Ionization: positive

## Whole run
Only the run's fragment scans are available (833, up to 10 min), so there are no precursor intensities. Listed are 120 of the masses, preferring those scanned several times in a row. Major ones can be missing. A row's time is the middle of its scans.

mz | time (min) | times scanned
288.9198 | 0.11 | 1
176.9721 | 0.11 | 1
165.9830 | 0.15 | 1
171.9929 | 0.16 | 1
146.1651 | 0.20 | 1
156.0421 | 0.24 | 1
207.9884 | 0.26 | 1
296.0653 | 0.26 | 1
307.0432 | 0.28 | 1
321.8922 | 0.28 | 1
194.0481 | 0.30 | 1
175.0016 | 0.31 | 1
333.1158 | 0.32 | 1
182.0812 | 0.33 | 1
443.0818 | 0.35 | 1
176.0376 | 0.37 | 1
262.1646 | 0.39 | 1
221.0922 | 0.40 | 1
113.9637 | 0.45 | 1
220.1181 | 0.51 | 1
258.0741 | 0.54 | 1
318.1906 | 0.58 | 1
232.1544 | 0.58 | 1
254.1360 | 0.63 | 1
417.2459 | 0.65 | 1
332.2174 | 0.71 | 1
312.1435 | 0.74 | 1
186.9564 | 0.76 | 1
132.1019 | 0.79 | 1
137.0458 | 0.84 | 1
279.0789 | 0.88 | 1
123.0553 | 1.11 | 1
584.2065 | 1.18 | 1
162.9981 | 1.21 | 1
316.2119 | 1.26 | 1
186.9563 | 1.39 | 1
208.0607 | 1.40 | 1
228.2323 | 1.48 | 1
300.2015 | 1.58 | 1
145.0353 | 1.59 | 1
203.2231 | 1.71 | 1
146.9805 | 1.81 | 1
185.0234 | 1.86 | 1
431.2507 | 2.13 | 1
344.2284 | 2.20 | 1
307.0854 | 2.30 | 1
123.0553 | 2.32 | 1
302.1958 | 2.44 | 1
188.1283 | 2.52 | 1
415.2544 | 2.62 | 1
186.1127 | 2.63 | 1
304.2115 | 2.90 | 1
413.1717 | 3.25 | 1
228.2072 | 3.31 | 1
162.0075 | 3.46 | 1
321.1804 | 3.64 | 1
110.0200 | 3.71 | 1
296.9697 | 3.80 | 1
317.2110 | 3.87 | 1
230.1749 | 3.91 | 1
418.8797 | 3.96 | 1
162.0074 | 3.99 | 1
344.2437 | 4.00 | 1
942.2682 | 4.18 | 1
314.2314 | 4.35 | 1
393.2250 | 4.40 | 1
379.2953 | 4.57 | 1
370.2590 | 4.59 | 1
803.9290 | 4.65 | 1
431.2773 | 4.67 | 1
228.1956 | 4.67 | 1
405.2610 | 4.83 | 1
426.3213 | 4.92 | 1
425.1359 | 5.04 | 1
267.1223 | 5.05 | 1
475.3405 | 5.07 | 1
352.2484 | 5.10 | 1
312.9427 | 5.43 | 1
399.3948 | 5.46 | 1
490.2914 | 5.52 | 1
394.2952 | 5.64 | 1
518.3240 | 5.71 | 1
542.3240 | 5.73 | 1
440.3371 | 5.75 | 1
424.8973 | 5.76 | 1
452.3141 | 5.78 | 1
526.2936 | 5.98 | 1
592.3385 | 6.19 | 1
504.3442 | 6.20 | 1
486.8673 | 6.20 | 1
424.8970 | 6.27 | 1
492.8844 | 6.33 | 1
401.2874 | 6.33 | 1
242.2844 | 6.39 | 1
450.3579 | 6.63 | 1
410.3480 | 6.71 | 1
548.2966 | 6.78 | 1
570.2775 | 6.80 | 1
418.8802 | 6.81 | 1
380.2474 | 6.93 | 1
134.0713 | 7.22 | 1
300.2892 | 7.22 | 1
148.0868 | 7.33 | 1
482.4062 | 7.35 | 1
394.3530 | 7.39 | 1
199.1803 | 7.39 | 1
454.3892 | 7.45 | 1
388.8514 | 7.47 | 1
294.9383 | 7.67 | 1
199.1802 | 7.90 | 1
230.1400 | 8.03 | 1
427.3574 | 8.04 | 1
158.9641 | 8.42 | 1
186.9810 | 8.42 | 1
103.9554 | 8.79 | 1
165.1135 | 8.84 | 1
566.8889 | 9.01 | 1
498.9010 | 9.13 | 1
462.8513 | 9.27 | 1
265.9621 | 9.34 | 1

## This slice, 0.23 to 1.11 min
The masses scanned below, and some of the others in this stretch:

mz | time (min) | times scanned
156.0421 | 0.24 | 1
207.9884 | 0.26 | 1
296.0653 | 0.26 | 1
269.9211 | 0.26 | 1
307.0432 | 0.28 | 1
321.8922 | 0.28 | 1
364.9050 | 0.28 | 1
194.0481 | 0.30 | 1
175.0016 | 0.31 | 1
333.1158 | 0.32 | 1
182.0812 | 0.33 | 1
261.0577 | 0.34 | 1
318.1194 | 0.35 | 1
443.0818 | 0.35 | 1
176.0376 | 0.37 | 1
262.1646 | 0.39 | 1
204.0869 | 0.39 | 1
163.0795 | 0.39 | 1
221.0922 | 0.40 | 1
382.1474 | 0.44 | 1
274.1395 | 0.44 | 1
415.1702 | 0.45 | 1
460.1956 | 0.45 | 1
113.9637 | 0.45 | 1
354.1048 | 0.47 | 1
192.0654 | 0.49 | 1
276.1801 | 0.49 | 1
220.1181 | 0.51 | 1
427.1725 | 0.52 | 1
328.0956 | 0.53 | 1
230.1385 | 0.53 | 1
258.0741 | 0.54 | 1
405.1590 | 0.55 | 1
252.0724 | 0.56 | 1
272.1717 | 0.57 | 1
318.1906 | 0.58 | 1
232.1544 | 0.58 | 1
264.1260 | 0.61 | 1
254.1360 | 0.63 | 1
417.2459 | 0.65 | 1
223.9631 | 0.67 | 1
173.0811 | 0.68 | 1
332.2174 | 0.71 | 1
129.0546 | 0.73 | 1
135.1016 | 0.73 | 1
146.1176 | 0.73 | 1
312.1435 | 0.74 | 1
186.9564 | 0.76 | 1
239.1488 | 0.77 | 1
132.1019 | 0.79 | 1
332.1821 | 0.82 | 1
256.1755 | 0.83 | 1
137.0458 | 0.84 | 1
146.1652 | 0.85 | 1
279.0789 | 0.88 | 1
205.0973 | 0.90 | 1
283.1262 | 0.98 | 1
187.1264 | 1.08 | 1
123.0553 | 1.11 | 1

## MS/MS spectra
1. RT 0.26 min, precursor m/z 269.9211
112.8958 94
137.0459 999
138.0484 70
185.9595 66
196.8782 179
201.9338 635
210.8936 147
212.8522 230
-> Likely inorganic or metal-containing ion.

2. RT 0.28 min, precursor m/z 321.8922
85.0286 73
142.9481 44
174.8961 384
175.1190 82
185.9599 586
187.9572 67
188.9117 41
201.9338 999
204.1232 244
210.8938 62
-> Likely inorganic or metal-containing ion.

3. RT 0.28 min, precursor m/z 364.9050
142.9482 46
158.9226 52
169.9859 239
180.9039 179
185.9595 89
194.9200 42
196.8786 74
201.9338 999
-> Likely inorganic or metal-containing ion.

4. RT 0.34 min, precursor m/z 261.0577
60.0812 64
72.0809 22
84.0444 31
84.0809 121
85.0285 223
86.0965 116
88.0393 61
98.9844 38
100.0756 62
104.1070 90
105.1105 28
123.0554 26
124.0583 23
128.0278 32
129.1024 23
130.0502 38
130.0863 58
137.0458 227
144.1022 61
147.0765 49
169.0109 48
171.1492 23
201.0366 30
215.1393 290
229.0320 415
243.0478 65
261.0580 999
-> Neutral losses: H2O to 243.0478, CH4O to 229.0320. By mass alone: 137.0458 C5H5N4O+, 123.0554 C6H7N2O+, 88.0393 C3H6NO2+, 85.0285 C4H5O2+, 84.0444 C4H6NO+, 60.0812 C3H10N+. Often a marker: 85.0285 (the acylcarnitine marker); isomers are possible.

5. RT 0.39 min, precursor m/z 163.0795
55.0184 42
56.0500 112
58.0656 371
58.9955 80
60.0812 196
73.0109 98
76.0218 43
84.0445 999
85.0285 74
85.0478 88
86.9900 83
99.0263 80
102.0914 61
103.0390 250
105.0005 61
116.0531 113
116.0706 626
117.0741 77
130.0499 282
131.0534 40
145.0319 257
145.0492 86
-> Likely Glutamic acid gamma methyl ester, COC(=O)CCC(N)C(=O)O (C6H11NO4, [M+H]+). What was isolated is the M+1 isotope of that ion.

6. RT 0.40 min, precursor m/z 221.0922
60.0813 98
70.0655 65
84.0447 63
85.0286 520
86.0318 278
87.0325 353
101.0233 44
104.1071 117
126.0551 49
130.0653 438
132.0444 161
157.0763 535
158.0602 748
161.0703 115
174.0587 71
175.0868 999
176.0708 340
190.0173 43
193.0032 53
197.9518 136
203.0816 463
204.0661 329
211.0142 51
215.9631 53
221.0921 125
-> Tentatively Oxindolylalanine, NC(CC1C(=O)Nc2ccccc21)C(=O)O (C11H12N2O3, [M+H]+).
Peaks:
- m/z 70.0655 C4H8N+
- m/z 84.0447 C4H6NO+
- m/z 85.0286 C4H5O2+
- m/z 101.0233 C4H5O3+
- m/z 126.0551 C6H8NO2+
- m/z 130.0653 C9H8N+
- m/z 132.0444 C8H6NO+
- m/z 157.0763 C10H9N2+
- m/z 158.0602 C10H8NO+
- m/z 161.0703 C9H9N2O+
- m/z 175.0868 C10H11N2O+
- m/z 176.0708 C10H10NO2+
- m/z 203.0816 C11H11N2O2+
- m/z 204.0661 C11H10NO3+
- m/z 221.0921 precursor
Ranked candidates for C11H12N2O3 [M+H]+:
- 0.56 Oxindolylalanine, NC(CC1C(=O)Nc2ccccc21)C(=O)O
- 0.44 not listed

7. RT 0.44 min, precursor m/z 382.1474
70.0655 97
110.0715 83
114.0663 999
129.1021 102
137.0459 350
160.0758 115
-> Tentative composition C16H25NNaO8+. This ion alone may not settle the call.

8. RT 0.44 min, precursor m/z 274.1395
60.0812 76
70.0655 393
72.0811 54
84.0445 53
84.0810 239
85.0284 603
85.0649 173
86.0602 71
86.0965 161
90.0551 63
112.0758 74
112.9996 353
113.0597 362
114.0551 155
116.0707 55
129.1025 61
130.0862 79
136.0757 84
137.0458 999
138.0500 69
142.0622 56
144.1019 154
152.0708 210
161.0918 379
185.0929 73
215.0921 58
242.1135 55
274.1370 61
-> Tentative composition C11H20N3O5+.
Peaks:
- m/z 60.0812 C3H10N+
- m/z 70.0655 C4H8N+
- m/z 72.0811 C4H10N+
- m/z 84.0445 C4H6NO+
- m/z 84.0810 C5H10N+
- m/z 85.0284 C4H5O2+
- m/z 85.0649 C5H9O+
- m/z 86.0602 C4H8NO+
- m/z 86.0965 C5H12N+
- m/z 90.0551 C3H8NO2+
- m/z 112.0758 C6H10NO+
- m/z 113.0597 C6H9O2+
- m/z 114.0551 C5H8NO2+
- m/z 116.0707 C5H10NO2+
- m/z 129.1025 C6H13N2O+
- m/z 130.0862 C6H12NO2+
- m/z 136.0757 C8H10NO+
- m/z 144.1019 C7H14NO2+
- m/z 152.0708 C8H10NO2+
- m/z 161.0918 C6H13N2O3+
- m/z 185.0929 C8H13N2O3+
- m/z 215.0921 C10H15O5+
- m/z 242.1135 C10H16N3O4+
- m/z 274.1370 precursor
Ranked candidates for C11H19N3O5 [M+H]+:
- 0.41 CC(=O)NC(C)C(=O)NC(C)C(=O)NC(C)C(=O)O
- 0.59 not listed

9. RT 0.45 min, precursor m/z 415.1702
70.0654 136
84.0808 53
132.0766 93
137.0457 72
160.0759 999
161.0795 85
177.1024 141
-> Tentative composition C16H28N2NaO9+. This ion alone may not settle the call.
Peaks:
- m/z 70.0654 C4H8N+
- m/z 84.0808 C5H10N+
- m/z 160.0759 C10H10NO+
- m/z 177.1024 C10H13N2O+

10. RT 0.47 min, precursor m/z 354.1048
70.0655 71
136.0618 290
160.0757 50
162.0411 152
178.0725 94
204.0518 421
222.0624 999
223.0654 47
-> Neutral losses: C5H8O4 to 222.0624. By mass alone: 162.0411 C6H4N5O+, 136.0618 C5H6N5+, 70.0655 C4H8N+. Often a marker: 136.0618 (protonated adenine); isomers are possible. Ranked ion formulas (unconfirmed): C13H16N5O7+, score 0.43.

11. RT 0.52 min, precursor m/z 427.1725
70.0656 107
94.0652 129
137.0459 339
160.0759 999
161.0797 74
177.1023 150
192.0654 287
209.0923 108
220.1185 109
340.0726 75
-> By mass alone: 137.0459 C5H5N4O+, 94.0652 C6H8N+, 70.0656 C4H8N+. Ranked ion formulas (unconfirmed): C20H23N6O5+, score 0.33.

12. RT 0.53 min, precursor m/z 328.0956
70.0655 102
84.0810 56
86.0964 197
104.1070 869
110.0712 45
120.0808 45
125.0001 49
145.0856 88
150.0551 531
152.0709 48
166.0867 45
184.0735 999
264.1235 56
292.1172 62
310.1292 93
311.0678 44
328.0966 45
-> By mass alone: 145.0856 C7H13O3+, 104.1070 C5H14NO+, 86.0964 C5H12N+, 84.0810 C5H10N+, 70.0655 C4H8N+. Often a marker: 104.1070 (choline); isomers are possible. Ranked ion formulas (unconfirmed): C14H19NO6P+, score 0.12.

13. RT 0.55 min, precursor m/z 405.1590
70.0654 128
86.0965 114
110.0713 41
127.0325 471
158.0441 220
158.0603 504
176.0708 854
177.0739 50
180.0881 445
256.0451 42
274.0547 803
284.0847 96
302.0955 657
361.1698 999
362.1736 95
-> Neutral losses: CO2 to 361.1698. By mass alone: 86.0965 C5H12N+, 70.0654 C4H8N+.

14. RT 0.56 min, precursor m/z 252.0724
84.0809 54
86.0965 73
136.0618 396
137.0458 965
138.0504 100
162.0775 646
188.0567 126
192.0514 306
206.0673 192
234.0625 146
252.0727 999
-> Tentatively 2-(9H-purin-6-ylamino)butanedioic acid, O=C(O)CC(Nc1ncnc2[nH]cnc12)C(=O)O (C9H9N5O4, [M+H]+).
Peaks:
- m/z 136.0618 C5H6N5+
- m/z 137.0458 C5H5N4O+
- m/z 162.0775 C7H8N5+
- m/z 188.0567 C8H6N5O+
- m/z 192.0514 C7H6N5O2+
- m/z 206.0673 C8H8N5O2+
- m/z 234.0625 C9H8N5O3+
- m/z 252.0727 precursor
Ranked candidates for C9H9N5O4 [M+H]+:
- 0.61 2-(9H-purin-6-ylamino)butanedioic acid, O=C(O)CC(Nc1ncnc2[nH]cnc12)C(=O)O
- 0.39 not listed

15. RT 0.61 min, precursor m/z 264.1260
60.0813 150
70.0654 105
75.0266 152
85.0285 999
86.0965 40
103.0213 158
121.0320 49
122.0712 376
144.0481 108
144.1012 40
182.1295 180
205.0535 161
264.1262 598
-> Tentative composition C11H22NO4S+. Likely class: Fatty Acyls.
Peaks:
- m/z 60.0813 C3H10N+
- m/z 70.0654 C4H8N+
- m/z 75.0266 C3H7S+
- m/z 85.0285 C4H5O2+
- m/z 86.0965 C5H12N+
- m/z 103.0213 C4H7OS+
- m/z 121.0320 C4H9O2S+
- m/z 144.0481 C6H10NOS+
- m/z 144.1012 C7H14NO2+
- m/z 205.0535 C8H13O4S+
- m/z 264.1262 precursor
Ranked candidates:
- 0.18 C[N+](C)(C)CC(CC(=O)O)OC(=O)CCCS as [M]+
- 0.08 CSCCC(=O)OC(CC(=O)[O-])C[N+](C)(C)C as [M+H]+
- 0.74 not listed

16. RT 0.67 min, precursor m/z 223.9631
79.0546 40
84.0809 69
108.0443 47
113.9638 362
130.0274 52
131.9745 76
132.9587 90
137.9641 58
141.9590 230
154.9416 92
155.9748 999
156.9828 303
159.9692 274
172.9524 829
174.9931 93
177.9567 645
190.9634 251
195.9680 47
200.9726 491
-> Likely inorganic or metal-containing ion.

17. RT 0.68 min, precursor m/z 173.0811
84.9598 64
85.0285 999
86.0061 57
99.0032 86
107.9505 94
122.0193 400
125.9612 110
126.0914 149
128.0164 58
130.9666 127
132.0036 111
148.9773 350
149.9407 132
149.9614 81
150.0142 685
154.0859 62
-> Tentative composition C8H13O4+. Possibly formed in the source. Much of the strong signal is not assigned to this ion.

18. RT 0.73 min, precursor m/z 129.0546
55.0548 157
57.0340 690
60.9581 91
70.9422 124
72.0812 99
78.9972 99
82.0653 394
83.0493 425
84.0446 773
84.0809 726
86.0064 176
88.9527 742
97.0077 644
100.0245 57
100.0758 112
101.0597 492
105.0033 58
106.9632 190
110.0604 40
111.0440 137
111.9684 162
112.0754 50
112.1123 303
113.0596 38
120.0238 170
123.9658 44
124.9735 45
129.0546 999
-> Neutral losses: H2O to 111.0440, CO to 101.0597, CH2O2 to 83.0493, C2H2O3 to 55.0548. By mass alone: 111.0440 C6H7O2+, 101.0597 C5H9O2+, 84.0446 C4H6NO+, 83.0493 C5H7O+, 57.0340 C3H5O+, 55.0548 C4H7+. Often a marker: 84.0446 (glutamate or glutamine fragment); isomers are possible.

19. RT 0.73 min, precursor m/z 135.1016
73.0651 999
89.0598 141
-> Likely 2-(2-Ethoxyethoxy)ethanol, CCOCCOCCO (C6H14O3, [M+H]+).
Peaks:
- m/z 73.0651 C4H9O+
- m/z 89.0598 C4H9O2+
Ranked candidates for C6H14O3 [M+H]+:
- 0.80 2-(2-Ethoxyethoxy)ethanol, CCOCCOCCO
- 0.20 not listed

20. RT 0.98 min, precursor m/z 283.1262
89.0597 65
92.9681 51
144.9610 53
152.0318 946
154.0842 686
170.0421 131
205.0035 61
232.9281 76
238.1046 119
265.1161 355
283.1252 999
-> Tentatively gamma-Glutamylleucine, CC(C)CC(NC(=O)CCC(N)C(=O)O)C(=O)O or a related isomer (C11H20N2O5, [M+Na]+). Likely class: Carboxylic acids and derivatives.
Peaks:
- m/z 89.0597 C4H9O2+
- m/z 152.0318 C5H7NNaO3+
- m/z 154.0842 C6H13NNaO2+
- m/z 170.0421 C5H9NNaO4+
- m/z 238.1046 C10H17NNaO4+
- m/z 265.1161 C11H18N2NaO4+
- m/z 283.1252 precursor
Ranked candidates for C11H20N2O5 [M+Na]+:
- 0.14 gamma-Glutamylleucine, CC(C)CC(NC(=O)CCC(N)C(=O)O)C(=O)O
- 0.05 gamma-Glu-Ile, CCC(C)C(NC(=O)CCC(N)C(=O)O)C(=O)O
- 0.81 not listed

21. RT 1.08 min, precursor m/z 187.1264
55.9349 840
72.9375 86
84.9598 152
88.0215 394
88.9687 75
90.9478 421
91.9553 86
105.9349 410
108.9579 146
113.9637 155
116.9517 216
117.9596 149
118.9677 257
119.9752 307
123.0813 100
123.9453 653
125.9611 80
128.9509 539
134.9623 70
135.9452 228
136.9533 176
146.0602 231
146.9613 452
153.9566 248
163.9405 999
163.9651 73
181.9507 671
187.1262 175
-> Likely inorganic or metal-containing ion.

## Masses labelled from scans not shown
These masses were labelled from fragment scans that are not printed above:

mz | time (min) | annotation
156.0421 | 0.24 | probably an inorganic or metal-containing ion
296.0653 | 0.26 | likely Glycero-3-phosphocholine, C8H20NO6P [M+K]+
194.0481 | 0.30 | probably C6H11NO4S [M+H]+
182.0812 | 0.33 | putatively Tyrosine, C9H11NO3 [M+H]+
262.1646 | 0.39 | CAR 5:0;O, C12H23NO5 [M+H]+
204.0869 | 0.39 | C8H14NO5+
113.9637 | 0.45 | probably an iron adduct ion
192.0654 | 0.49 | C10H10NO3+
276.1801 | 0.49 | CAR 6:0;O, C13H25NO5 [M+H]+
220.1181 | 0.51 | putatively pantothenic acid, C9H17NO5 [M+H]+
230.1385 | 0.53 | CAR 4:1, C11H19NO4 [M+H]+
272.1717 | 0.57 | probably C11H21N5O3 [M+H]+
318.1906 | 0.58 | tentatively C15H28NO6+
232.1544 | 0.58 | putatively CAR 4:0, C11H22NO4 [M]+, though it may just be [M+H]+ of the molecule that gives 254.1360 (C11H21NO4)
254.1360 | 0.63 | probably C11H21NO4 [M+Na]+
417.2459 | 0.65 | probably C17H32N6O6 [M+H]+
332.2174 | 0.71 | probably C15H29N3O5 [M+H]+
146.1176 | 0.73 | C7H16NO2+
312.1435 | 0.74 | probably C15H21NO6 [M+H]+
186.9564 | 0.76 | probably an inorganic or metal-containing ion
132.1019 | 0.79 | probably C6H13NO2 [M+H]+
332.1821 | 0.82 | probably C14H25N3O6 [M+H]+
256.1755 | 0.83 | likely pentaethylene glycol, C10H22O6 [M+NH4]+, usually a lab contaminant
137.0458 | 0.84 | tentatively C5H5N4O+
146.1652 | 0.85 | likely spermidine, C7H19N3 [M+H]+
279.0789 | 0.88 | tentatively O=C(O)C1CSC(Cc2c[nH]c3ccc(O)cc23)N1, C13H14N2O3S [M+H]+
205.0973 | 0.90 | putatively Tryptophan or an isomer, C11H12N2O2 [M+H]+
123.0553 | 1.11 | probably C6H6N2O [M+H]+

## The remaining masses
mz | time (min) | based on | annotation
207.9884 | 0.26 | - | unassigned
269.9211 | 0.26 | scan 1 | probably an inorganic or metal-containing ion
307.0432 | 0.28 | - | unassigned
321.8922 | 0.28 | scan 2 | probably an inorganic or metal-containing ion
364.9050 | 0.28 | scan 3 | probably an inorganic or metal-containing ion
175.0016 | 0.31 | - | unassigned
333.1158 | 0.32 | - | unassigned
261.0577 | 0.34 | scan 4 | unassigned
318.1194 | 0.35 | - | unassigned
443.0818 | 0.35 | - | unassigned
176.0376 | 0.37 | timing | probably [M+H-H2O]+ of the molecule that gives 194.0481 (C6H11NO4S)
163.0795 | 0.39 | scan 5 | perhaps an isotope peak of C6H12NO4+
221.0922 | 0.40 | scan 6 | tentatively Oxindolylalanine, C11H12N2O3 [M+H]+
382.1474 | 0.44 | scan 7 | tentatively C16H25NNaO8+
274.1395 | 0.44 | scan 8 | tentatively C11H20N3O5+
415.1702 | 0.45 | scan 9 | tentatively C16H28N2NaO9+
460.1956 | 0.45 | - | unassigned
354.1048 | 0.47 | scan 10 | unassigned
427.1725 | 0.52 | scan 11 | unassigned
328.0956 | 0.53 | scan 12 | unassigned
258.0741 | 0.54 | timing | probably [M+K]+ of the molecule that gives 220.1181 (putatively pantothenic acid)
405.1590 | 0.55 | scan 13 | unassigned
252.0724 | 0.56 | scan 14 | tentatively 2-(9H-purin-6-ylamino)butanedioic acid, C9H9N5O4 [M+H]+
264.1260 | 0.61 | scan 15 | tentatively C11H22NO4S+
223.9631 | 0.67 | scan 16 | probably an inorganic or metal-containing ion
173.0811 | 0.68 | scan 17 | tentatively C8H13O4+ (the spectrum may be mixed)
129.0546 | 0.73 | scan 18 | unassigned
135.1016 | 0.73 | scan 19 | likely 2-(2-Ethoxyethoxy)ethanol, C6H14O3 [M+H]+, usually a lab contaminant
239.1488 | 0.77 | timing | probably [M+H]+ of the molecule that gives 256.1755 (likely pentaethylene glycol), usually a lab contaminant
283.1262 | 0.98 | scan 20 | tentatively gamma-Glutamylleucine or an isomer, C11H20N2O5 [M+Na]+
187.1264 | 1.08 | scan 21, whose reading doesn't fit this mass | unassigned

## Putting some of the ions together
- At 0.30 min, 2 masses probably come from one molecule, C6H11NO4S: 194.0481 [M+H]+ and 176.0376 [M+H-H2O]+.
- At 0.51 min, 2 masses probably come from one molecule, putatively pantothenic acid (C9H17NO5): 220.1181 [M+H]+ and 258.0741 [M+K]+.
- At 0.83 min, 2 masses probably come from one molecule, likely pentaethylene glycol (C10H22O6), usually a lab contaminant: 256.1755 [M+NH4]+ and 239.1488 [M+H]+.